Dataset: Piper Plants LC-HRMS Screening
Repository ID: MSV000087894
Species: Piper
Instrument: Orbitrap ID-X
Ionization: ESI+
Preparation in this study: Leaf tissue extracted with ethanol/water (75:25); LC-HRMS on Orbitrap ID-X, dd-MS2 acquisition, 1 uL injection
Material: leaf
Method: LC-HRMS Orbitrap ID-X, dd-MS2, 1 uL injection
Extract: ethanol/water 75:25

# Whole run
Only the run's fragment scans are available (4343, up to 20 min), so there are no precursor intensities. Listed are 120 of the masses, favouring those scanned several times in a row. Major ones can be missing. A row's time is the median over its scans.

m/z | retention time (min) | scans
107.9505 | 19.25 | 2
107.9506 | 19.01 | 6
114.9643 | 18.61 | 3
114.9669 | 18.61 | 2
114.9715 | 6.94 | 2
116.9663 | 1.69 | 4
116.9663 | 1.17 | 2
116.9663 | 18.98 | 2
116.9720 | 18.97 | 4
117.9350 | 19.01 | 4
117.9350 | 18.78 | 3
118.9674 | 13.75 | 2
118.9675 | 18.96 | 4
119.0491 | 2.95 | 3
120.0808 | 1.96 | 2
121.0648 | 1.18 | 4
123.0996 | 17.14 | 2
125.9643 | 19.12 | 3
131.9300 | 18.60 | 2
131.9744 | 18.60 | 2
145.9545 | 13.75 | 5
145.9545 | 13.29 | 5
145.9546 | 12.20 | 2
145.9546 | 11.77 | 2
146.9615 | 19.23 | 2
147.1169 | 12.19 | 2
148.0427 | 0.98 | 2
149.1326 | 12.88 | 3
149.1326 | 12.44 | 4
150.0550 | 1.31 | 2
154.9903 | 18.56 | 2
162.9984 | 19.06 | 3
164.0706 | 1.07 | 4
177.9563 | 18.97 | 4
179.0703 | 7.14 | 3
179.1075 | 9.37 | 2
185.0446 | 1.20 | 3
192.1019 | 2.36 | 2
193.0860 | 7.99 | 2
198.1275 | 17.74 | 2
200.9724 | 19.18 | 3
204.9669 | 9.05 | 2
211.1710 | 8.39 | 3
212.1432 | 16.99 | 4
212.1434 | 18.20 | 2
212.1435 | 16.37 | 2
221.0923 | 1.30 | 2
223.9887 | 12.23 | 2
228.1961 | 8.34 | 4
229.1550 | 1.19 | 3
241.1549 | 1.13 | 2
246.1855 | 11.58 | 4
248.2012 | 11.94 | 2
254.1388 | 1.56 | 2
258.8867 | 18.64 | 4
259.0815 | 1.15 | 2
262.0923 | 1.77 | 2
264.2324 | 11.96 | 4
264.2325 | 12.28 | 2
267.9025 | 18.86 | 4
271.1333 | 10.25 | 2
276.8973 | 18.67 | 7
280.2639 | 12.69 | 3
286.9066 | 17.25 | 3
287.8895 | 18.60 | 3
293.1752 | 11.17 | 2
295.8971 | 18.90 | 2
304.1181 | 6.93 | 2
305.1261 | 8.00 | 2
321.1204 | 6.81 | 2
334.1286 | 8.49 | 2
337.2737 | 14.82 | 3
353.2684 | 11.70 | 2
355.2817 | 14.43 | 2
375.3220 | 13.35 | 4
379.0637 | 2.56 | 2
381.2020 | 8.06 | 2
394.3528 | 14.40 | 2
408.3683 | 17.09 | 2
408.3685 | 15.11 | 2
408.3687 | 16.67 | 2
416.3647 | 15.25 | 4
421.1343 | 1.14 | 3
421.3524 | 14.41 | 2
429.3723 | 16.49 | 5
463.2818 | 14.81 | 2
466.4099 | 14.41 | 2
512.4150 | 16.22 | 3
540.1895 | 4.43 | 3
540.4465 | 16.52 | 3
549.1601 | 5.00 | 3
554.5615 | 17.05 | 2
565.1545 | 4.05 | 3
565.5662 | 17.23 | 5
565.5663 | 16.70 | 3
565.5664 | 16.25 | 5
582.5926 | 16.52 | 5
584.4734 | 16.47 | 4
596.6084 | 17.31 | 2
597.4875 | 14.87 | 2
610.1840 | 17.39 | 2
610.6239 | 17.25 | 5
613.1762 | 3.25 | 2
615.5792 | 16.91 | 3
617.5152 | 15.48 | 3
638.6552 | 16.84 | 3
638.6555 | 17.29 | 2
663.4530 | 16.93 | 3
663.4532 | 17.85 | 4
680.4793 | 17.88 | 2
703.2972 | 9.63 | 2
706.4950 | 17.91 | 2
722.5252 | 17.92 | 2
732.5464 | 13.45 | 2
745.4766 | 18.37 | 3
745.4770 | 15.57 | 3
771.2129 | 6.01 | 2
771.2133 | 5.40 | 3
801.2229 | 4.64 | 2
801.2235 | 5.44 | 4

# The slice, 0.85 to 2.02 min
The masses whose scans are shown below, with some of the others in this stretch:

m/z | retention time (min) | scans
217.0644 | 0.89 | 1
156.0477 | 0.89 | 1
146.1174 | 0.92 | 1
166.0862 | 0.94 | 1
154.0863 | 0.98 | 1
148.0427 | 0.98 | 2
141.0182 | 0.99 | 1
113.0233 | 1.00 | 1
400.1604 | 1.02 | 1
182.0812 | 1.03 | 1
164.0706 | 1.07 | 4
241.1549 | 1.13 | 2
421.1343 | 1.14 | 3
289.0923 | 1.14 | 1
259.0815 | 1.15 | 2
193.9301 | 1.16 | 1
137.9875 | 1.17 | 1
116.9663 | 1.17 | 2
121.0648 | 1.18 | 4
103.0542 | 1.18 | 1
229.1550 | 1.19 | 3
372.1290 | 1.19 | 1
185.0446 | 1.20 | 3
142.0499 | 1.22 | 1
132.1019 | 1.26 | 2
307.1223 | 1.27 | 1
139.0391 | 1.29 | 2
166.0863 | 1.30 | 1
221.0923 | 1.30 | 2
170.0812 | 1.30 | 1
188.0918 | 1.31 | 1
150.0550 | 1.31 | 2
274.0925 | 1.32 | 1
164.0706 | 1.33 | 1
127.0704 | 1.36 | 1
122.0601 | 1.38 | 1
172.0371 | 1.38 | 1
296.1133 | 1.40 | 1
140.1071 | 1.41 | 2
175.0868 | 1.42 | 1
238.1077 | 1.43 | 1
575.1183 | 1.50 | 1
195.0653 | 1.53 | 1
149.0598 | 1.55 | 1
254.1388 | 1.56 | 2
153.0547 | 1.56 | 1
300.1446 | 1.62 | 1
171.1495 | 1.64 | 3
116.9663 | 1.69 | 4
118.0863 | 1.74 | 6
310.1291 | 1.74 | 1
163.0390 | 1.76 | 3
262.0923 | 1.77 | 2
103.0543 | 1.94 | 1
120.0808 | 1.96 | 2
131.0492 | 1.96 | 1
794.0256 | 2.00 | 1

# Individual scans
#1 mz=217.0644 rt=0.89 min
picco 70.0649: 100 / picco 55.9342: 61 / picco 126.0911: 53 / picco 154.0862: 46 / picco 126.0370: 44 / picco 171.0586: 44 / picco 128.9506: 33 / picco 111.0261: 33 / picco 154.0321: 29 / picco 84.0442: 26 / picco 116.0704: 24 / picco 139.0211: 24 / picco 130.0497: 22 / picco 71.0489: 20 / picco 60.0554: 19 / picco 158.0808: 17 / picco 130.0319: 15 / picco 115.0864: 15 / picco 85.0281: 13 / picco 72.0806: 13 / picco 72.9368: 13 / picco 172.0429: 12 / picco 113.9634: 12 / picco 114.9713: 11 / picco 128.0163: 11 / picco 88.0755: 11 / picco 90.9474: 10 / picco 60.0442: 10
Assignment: C8H13N2O3S+; most likely C8H12N2O3S as [M+H]+. No structure assigned. Confidence 0.76.
Assigned peaks:
  m/z 60.0442 C2H6NO+
  m/z 70.0649 C4H8N+
  m/z 71.0489 C4H7O+
  m/z 72.0806 C4H10N+
  m/z 84.0442 C4H6NO+
  m/z 85.0281 C4H5O2+
  m/z 88.0755 C4H10NO+
  m/z 111.0261 C6H7S+
  m/z 113.9634 C3NO2S+
  m/z 114.9713 C3HNO2S+•
  m/z 115.0864 C5H11N2O+
  m/z 116.0704 C5H10NO2+
  m/z 126.0370 C6H8NS+ (C2H5NO3 lost)
  m/z 126.0911 C7H12NO+ (CHNO2S lost)
  m/z 128.0163 C5H6NOS+ (C3H7NO2 lost)
  m/z 130.0319 C5H8NOS+ (C3H5NO2 lost)
  m/z 130.0497 C5H8NO3+ (C3H5NS lost)
  m/z 139.0211 C7H7OS+ (CH6N2O2 lost)
  m/z 154.0321 C7H8NOS+ (CH5NO2 lost)
  m/z 154.0862 C8H12NO2+ (HNOS lost)
  m/z 158.0808 C7H12NO3+ (CHNS lost)
  m/z 171.0586 C7H11N2OS+ (CH2O2 lost)
  m/z 172.0429 C7H10NO2S+ (CH3NO lost)

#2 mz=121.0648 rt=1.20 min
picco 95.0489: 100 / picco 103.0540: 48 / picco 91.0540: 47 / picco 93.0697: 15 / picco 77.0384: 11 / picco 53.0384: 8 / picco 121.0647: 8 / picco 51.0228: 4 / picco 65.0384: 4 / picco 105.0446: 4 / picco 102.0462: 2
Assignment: Composition C8H9O+; not identified further. Confidence 1.00.
Assigned peaks:
  m/z 51.0228 C4H3+ (C4H6O lost)
  m/z 53.0384 C4H5+ (C4H4O lost)
  m/z 77.0384 C6H5+ (C2H4O lost)
  m/z 91.0540 C7H7+ (CH2O lost)
  m/z 93.0697 C7H9+ (CO lost)
  m/z 95.0489 C6H7O+ (C2H2 lost)
  m/z 103.0540 C8H7+ (H2O lost)
  m/z 121.0647 precursor

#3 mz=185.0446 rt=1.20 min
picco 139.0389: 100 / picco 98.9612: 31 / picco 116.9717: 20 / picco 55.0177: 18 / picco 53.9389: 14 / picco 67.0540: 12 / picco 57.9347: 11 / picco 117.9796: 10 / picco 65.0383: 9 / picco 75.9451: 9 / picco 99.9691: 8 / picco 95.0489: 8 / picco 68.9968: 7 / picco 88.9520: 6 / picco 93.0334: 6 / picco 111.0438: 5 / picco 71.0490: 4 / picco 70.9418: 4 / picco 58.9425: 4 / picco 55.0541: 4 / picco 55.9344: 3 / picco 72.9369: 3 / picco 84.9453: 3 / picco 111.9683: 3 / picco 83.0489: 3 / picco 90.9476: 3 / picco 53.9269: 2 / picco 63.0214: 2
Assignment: C8H9O5+; most likely C8H8O5 as [M+H]+. No structure assigned. Confidence 0.98.
Assigned peaks:
  m/z 55.0177 C3H3O+
  m/z 65.0383 C5H5+
  m/z 67.0540 C5H7+
  m/z 68.9968 C3HO2+
  m/z 71.0490 C4H7O+
  m/z 93.0334 C6H5O+ (C2H4O4 lost)
  m/z 95.0489 C6H7O+ (C2H2O4 lost)
  m/z 111.0438 C6H7O2+ (C2H2O3 lost)
  m/z 139.0389 C7H7O3+ (CH2O2 lost)

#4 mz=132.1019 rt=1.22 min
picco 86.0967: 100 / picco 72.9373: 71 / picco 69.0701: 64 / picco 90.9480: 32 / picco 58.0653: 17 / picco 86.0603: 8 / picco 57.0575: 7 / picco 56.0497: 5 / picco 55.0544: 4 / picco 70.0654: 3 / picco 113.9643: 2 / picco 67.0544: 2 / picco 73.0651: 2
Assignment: C6H14NO2+; most likely C6H13NO2 as [M+H]+. No structure assigned. Confidence 0.95. Likely class: Carboxylic acids and derivatives.
Possible structures for C6H13NO2 [M+H]+ (probability):
  Leucine, CC(C)CC(N)C(=O)O: 32%
  Isoleucine, CCC(C)C(N)C(=O)O: 14%
  something else: 54%
Assigned peaks:
  m/z 55.0544 C4H7+ (C2H7NO2 lost)
  m/z 56.0497 C3H6N+ (C3H8O2 lost)
  m/z 58.0653 C3H8N+ (C3H6O2 lost)
  m/z 69.0701 C5H9+ (CH5NO2 lost)
  m/z 86.0603 C4H8NO+ (C2H6O lost)
  m/z 86.0967 C5H12N+ (CH2O2 lost)

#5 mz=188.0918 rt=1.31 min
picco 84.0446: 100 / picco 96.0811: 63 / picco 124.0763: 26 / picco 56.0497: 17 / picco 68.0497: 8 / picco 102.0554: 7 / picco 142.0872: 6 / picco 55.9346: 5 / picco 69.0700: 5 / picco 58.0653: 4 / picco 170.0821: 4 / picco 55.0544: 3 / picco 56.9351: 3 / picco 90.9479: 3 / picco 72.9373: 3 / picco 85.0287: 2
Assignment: C8H14NO4+; most likely C8H13NO4 as [M+H]+. No structure assigned. Confidence 0.85. Likely class: Carboxylic acids and derivatives.
Possible structures for C8H13NO4 [M+H]+ (probability):
  2-(cyclopropylamino)pentanedioic acid, O=C(O)CCC(NC1CC1)C(=O)O: 12%
  2-(prop-2-enylamino)pentanedioic acid, C=CCNC(CCC(=O)O)C(=O)O: 8%
  1-(2-hydroxypropyl)-5-oxopyrrolidine-2-carboxylic acid, CC(O)CN1C(=O)CCC1C(=O)O: 5%
  something else: 75%
Assigned peaks:
  m/z 56.0497 C3H6N+
  m/z 58.0653 C3H8N+
  m/z 68.0497 C4H6N+
  m/z 69.0700 C5H9+
  m/z 84.0446 C4H6NO+
  m/z 96.0811 C6H10N+ (C2H4O4 lost)
  m/z 102.0554 C4H8NO2+ (C4H6O2 lost)
  m/z 124.0763 C7H10NO+ (CH2O2 + H2O lost)

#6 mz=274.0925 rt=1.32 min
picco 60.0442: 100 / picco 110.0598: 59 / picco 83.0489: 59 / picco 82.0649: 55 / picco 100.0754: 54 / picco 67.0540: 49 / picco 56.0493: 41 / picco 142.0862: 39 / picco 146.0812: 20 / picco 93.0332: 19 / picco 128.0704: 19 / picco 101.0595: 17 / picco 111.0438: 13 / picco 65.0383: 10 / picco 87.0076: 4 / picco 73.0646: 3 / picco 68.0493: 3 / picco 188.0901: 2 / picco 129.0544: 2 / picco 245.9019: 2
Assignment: Best ion formula, uncertain: C11H16NO7+. Confidence 0.50.
Assigned peaks:
  m/z 56.0493 C3H6N+
  m/z 60.0442 C2H6NO+
  m/z 65.0383 C5H5+
  m/z 67.0540 C5H7+
  m/z 82.0649 C5H8N+
  m/z 83.0489 C5H7O+
  m/z 87.0076 C3H3O3+
  m/z 93.0332 C6H5O+
  m/z 100.0754 C5H10NO+
  m/z 101.0595 C5H9O2+
  m/z 110.0598 C6H8NO+
  m/z 111.0438 C6H7O2+
  m/z 128.0704 C6H10NO2+
  m/z 142.0862 C7H12NO2+
  m/z 146.0812 C6H12NO3+

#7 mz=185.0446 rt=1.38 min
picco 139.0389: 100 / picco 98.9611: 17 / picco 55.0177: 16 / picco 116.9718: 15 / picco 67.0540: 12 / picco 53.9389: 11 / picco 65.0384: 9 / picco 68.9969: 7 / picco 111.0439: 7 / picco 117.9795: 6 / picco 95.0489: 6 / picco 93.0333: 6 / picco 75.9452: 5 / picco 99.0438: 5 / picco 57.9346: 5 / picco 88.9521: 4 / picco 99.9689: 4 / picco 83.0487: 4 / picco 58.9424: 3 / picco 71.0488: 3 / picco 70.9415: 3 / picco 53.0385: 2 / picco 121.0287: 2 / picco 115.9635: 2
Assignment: C8H9O5+; most likely C8H8O5 as [M+H]+. No structure assigned. Confidence 0.98.
Assigned peaks:
  m/z 55.0177 C3H3O+
  m/z 65.0384 C5H5+
  m/z 67.0540 C5H7+
  m/z 68.9969 C3HO2+
  m/z 93.0333 C6H5O+ (C2H4O4 lost)
  m/z 95.0489 C6H7O+ (C2H2O4 lost)
  m/z 99.0438 C5H7O2+ (C3H2O3 lost)
  m/z 111.0439 C6H7O2+ (C2H2O3 lost)
  m/z 139.0389 C7H7O3+ (CH2O2 lost)

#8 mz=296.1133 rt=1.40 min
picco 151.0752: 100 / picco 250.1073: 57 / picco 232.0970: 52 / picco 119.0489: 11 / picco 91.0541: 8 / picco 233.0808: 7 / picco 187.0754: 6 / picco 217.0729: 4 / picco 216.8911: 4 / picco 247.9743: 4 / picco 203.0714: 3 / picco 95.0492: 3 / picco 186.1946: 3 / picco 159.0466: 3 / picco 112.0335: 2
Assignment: C14H18NO6+; most likely C14H17NO6 as [M+H]+. No structure assigned. Confidence 0.98.
Assigned peaks:
  m/z 91.0541 C7H7+
  m/z 119.0489 C8H7O+
  m/z 151.0752 C9H11O2+
  m/z 187.0754 C12H11O2+
  m/z 232.0970 C13H14NO3+ (CH2O2 + H2O lost)
  m/z 233.0808 C13H13O4+ (CH5NO2 lost)
  m/z 250.1073 C13H16NO4+ (CH2O2 lost)

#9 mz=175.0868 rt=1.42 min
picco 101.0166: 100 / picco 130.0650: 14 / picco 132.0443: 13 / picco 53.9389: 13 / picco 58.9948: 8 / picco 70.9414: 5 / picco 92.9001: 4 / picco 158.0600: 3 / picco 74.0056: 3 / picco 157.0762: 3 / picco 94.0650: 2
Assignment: Composition C10H11N2O+; not identified further. This scan alone may not settle the call. Some main peaks are unassigned, so the spectrum may be mixed.

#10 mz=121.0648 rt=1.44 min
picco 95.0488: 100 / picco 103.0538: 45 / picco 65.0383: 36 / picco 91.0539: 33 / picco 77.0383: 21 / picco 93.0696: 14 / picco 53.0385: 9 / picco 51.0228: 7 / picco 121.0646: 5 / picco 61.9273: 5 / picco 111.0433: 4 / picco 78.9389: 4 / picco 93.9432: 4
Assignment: Composition C8H9O+; not identified further. Confidence 1.00.
Assigned peaks:
  m/z 51.0228 C4H3+ (C4H6O lost)
  m/z 53.0385 C4H5+ (C4H4O lost)
  m/z 65.0383 C5H5+ (C3H4O lost)
  m/z 77.0383 C6H5+ (C2H4O lost)
  m/z 91.0539 C7H7+ (CH2O lost)
  m/z 93.0696 C7H9+ (CO lost)
  m/z 95.0488 C6H7O+ (C2H2 lost)
  m/z 103.0538 C8H7+ (H2O lost)
  m/z 121.0646 precursor

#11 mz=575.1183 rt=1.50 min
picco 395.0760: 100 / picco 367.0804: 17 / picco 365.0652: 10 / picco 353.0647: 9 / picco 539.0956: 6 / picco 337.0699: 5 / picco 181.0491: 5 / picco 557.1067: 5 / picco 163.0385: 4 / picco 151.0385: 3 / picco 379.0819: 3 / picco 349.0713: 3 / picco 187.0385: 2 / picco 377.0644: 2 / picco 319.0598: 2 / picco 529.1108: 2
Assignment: C30H23O12+; most likely C30H22O12 as [M+H]+. No structure assigned. Confidence 0.94.
Assigned peaks:
  m/z 181.0491 C9H9O4+
  m/z 337.0699 C19H13O6+
  m/z 353.0647 C19H13O7+
  m/z 365.0652 C20H13O7+
  m/z 367.0804 C20H15O7+
  m/z 395.0760 C21H15O8+
  m/z 539.0956 C30H19O10+ (2 H2O lost)
  m/z 557.1067 C30H21O11+ (H2O lost)

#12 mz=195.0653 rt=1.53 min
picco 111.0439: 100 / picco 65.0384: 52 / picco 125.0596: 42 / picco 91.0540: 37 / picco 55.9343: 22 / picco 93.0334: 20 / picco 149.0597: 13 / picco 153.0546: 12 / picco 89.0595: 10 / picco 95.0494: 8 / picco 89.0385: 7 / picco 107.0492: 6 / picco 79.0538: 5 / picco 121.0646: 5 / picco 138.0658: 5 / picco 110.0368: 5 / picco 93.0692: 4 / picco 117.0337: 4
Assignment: Composition C10H11O4+; not identified further. Confidence 1.00.
Assigned peaks:
  m/z 65.0384 C5H5+
  m/z 79.0538 C6H7+
  m/z 89.0385 C7H5+
  m/z 91.0540 C7H7+
  m/z 93.0334 C6H5O+
  m/z 93.0692 C7H9+
  m/z 95.0494 C6H7O+
  m/z 107.0492 C7H7O+ (C3H4O3 lost)
  m/z 111.0439 C6H7O2+ (C4H4O2 lost)
  m/z 121.0646 C8H9O+ (C2H2O3 lost)
  m/z 125.0596 C7H9O2+ (C3H2O2 lost)
  m/z 149.0597 C9H9O2+ (CH2O2 lost)
  m/z 153.0546 C8H9O3+ (C2H2O lost)

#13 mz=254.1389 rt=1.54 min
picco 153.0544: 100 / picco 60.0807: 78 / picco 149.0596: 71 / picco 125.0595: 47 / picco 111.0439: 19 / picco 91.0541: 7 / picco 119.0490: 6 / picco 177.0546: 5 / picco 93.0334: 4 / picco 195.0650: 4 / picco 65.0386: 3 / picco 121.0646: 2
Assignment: Composition C13H20NO4+; not identified further. Confidence 1.00. Likely class: Carboxylic acids and derivatives.
Assigned peaks:
  m/z 60.0807 C3H10N+
  m/z 91.0541 C7H7+
  m/z 93.0334 C6H5O+
  m/z 111.0439 C6H7O2+
  m/z 119.0490 C8H7O+
  m/z 125.0595 C7H9O2+
  m/z 149.0596 C9H9O2+
  m/z 153.0544 C8H9O3+
  m/z 177.0546 C10H9O3+

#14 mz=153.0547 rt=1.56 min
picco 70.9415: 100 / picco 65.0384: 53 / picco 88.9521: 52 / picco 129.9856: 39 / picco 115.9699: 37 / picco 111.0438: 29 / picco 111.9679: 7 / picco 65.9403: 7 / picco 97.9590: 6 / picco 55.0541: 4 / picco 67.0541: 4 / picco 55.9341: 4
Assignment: C8H9O3+; most likely C8H8O3 as [M+H]+. No structure assigned. Some main peaks are unassigned, so the spectrum may be mixed.

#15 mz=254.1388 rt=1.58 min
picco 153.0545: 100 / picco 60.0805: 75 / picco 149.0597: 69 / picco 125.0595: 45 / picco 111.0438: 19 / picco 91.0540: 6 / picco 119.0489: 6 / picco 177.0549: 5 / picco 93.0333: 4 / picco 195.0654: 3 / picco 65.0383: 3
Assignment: Composition C13H20NO4+; not identified further. Confidence 1.00. Likely class: Carboxylic acids and derivatives.
Assigned peaks:
  m/z 60.0805 C3H10N+
  m/z 91.0540 C7H7+
  m/z 111.0438 C6H7O2+
  m/z 119.0489 C8H7O+
  m/z 125.0595 C7H9O2+
  m/z 149.0597 C9H9O2+
  m/z 153.0545 C8H9O3+
  m/z 177.0549 C10H9O3+

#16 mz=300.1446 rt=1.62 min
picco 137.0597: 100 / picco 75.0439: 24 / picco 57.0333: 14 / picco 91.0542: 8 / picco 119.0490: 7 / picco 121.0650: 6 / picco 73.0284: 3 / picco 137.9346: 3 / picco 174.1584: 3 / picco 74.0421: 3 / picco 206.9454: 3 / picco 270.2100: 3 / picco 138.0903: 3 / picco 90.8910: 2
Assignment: Composition C14H22NO6+; not identified further. Confidence 1.00.
Assigned peaks:
  m/z 57.0333 C3H5O+
  m/z 75.0439 C3H7O2+
  m/z 91.0542 C7H7+
  m/z 119.0490 C8H7O+
  m/z 121.0650 C8H9O+
  m/z 137.0597 C8H9O2+

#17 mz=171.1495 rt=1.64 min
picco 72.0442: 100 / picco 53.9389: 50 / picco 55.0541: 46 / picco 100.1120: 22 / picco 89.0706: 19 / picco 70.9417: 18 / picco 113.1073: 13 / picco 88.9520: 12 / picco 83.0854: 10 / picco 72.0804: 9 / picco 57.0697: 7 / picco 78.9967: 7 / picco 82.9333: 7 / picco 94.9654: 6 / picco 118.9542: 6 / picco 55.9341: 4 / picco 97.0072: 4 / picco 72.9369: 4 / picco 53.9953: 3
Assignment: C9H19N2O+; most likely C9H18N2O as [M+H]+. No structure assigned. Confidence 0.95.
Possible structures for C9H18N2O [M+H]+ (probability):
  3-Cyclohexyl-1,1-dimethylurea, CN(C)C(=O)NC1CCCCC1: 20%
  something else: 80%
Assigned peaks:
  m/z 55.0541 C4H7+
  m/z 57.0697 C4H9+
  m/z 72.0442 C3H6NO+ (C6H13N lost)
  m/z 72.0804 C4H10N+ (C5H9NO lost)
  m/z 83.0854 C6H11+ (C3H8N2O lost)
  m/z 89.0706 C3H9N2O+ (C6H10 lost)
  m/z 100.1120 C6H14N+ (C3H5NO lost)
  m/z 113.1073 C6H13N2+ (C3H6O lost)

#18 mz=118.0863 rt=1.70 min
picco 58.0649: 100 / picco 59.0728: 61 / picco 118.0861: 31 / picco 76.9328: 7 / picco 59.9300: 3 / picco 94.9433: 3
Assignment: Composition C5H12NO2+; not identified further. Confidence 1.00. Likely class: Carboxylic acids and derivatives.
Assigned peaks:
  m/z 58.0649 C3H8N+ (C2H4O2 lost)
  m/z 118.0861 precursor

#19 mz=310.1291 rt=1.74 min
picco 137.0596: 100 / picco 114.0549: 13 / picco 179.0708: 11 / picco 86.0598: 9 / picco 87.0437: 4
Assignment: C15H20NO6+; most likely C15H19NO6 as [M+H]+. No structure assigned. Confidence 0.92.
Assigned peaks:
  m/z 86.0598 C4H8NO+
  m/z 114.0549 C5H8NO2+
  m/z 137.0596 C8H9O2+
  m/z 179.0708 C10H11O3+

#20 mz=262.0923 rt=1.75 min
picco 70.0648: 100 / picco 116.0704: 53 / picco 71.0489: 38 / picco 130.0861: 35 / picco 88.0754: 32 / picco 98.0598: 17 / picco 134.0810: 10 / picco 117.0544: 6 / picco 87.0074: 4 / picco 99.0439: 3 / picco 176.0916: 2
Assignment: Composition C10H16NO7+; not identified further. Confidence 0.99. Likely class: Carboxylic acids and derivatives.
Assigned peaks:
  m/z 70.0648 C4H8N+
  m/z 71.0489 C4H7O+
  m/z 88.0754 C4H10NO+
  m/z 98.0598 C5H8NO+
  m/z 116.0704 C5H10NO2+
  m/z 117.0544 C5H9O3+
  m/z 130.0861 C6H12NO2+
  m/z 134.0810 C5H12NO3+

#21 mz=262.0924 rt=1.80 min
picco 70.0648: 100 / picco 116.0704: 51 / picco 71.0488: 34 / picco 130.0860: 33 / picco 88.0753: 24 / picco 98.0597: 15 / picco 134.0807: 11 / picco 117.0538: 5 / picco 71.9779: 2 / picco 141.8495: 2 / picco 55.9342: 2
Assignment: Composition C10H16NO7+; not identified further. Confidence 0.99. Likely class: Carboxylic acids and derivatives.
Assigned peaks:
  m/z 70.0648 C4H8N+
  m/z 71.0488 C4H7O+
  m/z 88.0753 C4H10NO+
  m/z 98.0597 C5H8NO+
  m/z 116.0704 C5H10NO2+
  m/z 117.0538 C5H9O3+
  m/z 130.0860 C6H12NO2+
  m/z 134.0807 C5H12NO3+

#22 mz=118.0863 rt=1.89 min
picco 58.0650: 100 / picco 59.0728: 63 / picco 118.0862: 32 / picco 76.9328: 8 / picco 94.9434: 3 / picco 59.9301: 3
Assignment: Composition C5H12NO2+; not identified further. Confidence 1.00. Likely class: Carboxylic acids and derivatives.
Assigned peaks:
  m/z 58.0650 C3H8N+ (C2H4O2 lost)
  m/z 118.0862 precursor

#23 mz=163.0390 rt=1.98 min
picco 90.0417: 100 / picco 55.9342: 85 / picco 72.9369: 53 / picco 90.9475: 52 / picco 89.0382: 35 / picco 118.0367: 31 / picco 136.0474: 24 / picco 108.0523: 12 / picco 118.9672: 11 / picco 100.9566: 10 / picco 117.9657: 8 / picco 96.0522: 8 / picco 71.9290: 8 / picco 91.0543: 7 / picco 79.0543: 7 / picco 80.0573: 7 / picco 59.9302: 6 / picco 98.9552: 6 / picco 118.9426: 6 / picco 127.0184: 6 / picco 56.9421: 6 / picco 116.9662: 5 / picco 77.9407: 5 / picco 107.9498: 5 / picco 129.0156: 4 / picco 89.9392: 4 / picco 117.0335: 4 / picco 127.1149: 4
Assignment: Best ion formula, uncertain: C9H7O3+. Some main peaks are unassigned, so the spectrum may be mixed.

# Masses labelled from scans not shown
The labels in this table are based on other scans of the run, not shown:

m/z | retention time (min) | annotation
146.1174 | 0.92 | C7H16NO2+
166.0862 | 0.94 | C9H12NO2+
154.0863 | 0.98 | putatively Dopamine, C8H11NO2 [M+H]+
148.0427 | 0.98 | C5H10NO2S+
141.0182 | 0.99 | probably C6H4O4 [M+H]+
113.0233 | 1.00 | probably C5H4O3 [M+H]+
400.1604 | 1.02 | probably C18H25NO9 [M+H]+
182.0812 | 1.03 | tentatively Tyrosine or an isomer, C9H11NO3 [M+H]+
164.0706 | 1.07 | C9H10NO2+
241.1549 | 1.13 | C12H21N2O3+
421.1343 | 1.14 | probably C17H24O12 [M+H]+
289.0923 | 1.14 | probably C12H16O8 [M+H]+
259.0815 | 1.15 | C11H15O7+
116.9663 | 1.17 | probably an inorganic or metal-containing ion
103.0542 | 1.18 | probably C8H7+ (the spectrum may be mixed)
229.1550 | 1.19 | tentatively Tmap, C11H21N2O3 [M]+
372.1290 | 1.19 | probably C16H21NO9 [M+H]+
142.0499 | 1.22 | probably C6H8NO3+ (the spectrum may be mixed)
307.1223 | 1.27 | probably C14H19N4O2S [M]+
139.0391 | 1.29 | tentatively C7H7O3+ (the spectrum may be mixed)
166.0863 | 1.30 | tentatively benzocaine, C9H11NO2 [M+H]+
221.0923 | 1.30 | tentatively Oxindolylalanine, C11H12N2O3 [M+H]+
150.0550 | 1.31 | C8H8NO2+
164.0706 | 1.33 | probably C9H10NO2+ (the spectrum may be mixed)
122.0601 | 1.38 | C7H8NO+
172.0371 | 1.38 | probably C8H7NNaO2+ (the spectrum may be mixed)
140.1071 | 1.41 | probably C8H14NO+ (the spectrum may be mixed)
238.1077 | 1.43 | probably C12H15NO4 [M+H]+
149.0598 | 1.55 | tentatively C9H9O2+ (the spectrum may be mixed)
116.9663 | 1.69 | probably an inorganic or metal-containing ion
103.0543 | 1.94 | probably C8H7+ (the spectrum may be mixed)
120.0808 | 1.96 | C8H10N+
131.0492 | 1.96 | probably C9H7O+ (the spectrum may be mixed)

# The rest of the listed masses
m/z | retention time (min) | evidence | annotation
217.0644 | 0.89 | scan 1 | probably C8H12N2O3S [M+H]+
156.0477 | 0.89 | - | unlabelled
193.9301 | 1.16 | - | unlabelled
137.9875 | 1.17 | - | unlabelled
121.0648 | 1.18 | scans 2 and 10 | C8H9O+
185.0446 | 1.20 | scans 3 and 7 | probably C8H8O5 [M+H]+
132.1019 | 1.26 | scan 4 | probably C6H13NO2 [M+H]+
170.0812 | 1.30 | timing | probably [M+H-H2O]+ of the molecule that gives 188.0918 (C8H13NO4)
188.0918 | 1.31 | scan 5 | probably C8H13NO4 [M+H]+
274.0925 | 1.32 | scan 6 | tentatively C11H16NO7+
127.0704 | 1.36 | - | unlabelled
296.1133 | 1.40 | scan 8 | probably C14H17NO6 [M+H]+
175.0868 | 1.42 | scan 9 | probably C10H11N2O+ (the spectrum may be mixed)
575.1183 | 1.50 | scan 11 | probably C30H22O12 [M+H]+
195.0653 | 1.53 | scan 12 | C10H11O4+
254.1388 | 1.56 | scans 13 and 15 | C13H20NO4+
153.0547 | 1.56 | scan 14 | probably C8H8O3 [M+H]+ (the spectrum may be mixed)
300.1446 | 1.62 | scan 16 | C14H22NO6+
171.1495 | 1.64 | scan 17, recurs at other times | probably C9H18N2O [M+H]+ (perhaps background, or a peak's tail)
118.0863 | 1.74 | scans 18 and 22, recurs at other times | C5H12NO2+ (perhaps background, or a peak's tail)
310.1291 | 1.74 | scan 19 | probably C15H19NO6 [M+H]+
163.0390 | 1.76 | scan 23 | tentatively C9H7O3+ (the spectrum may be mixed)
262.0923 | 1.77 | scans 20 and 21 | C10H16NO7+
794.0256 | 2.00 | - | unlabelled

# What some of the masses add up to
- At 1.31 min, 2 masses probably come from one molecule, C8H13NO4: 188.0918 [M+H]+ and 170.0812 [M+H-H2O]+.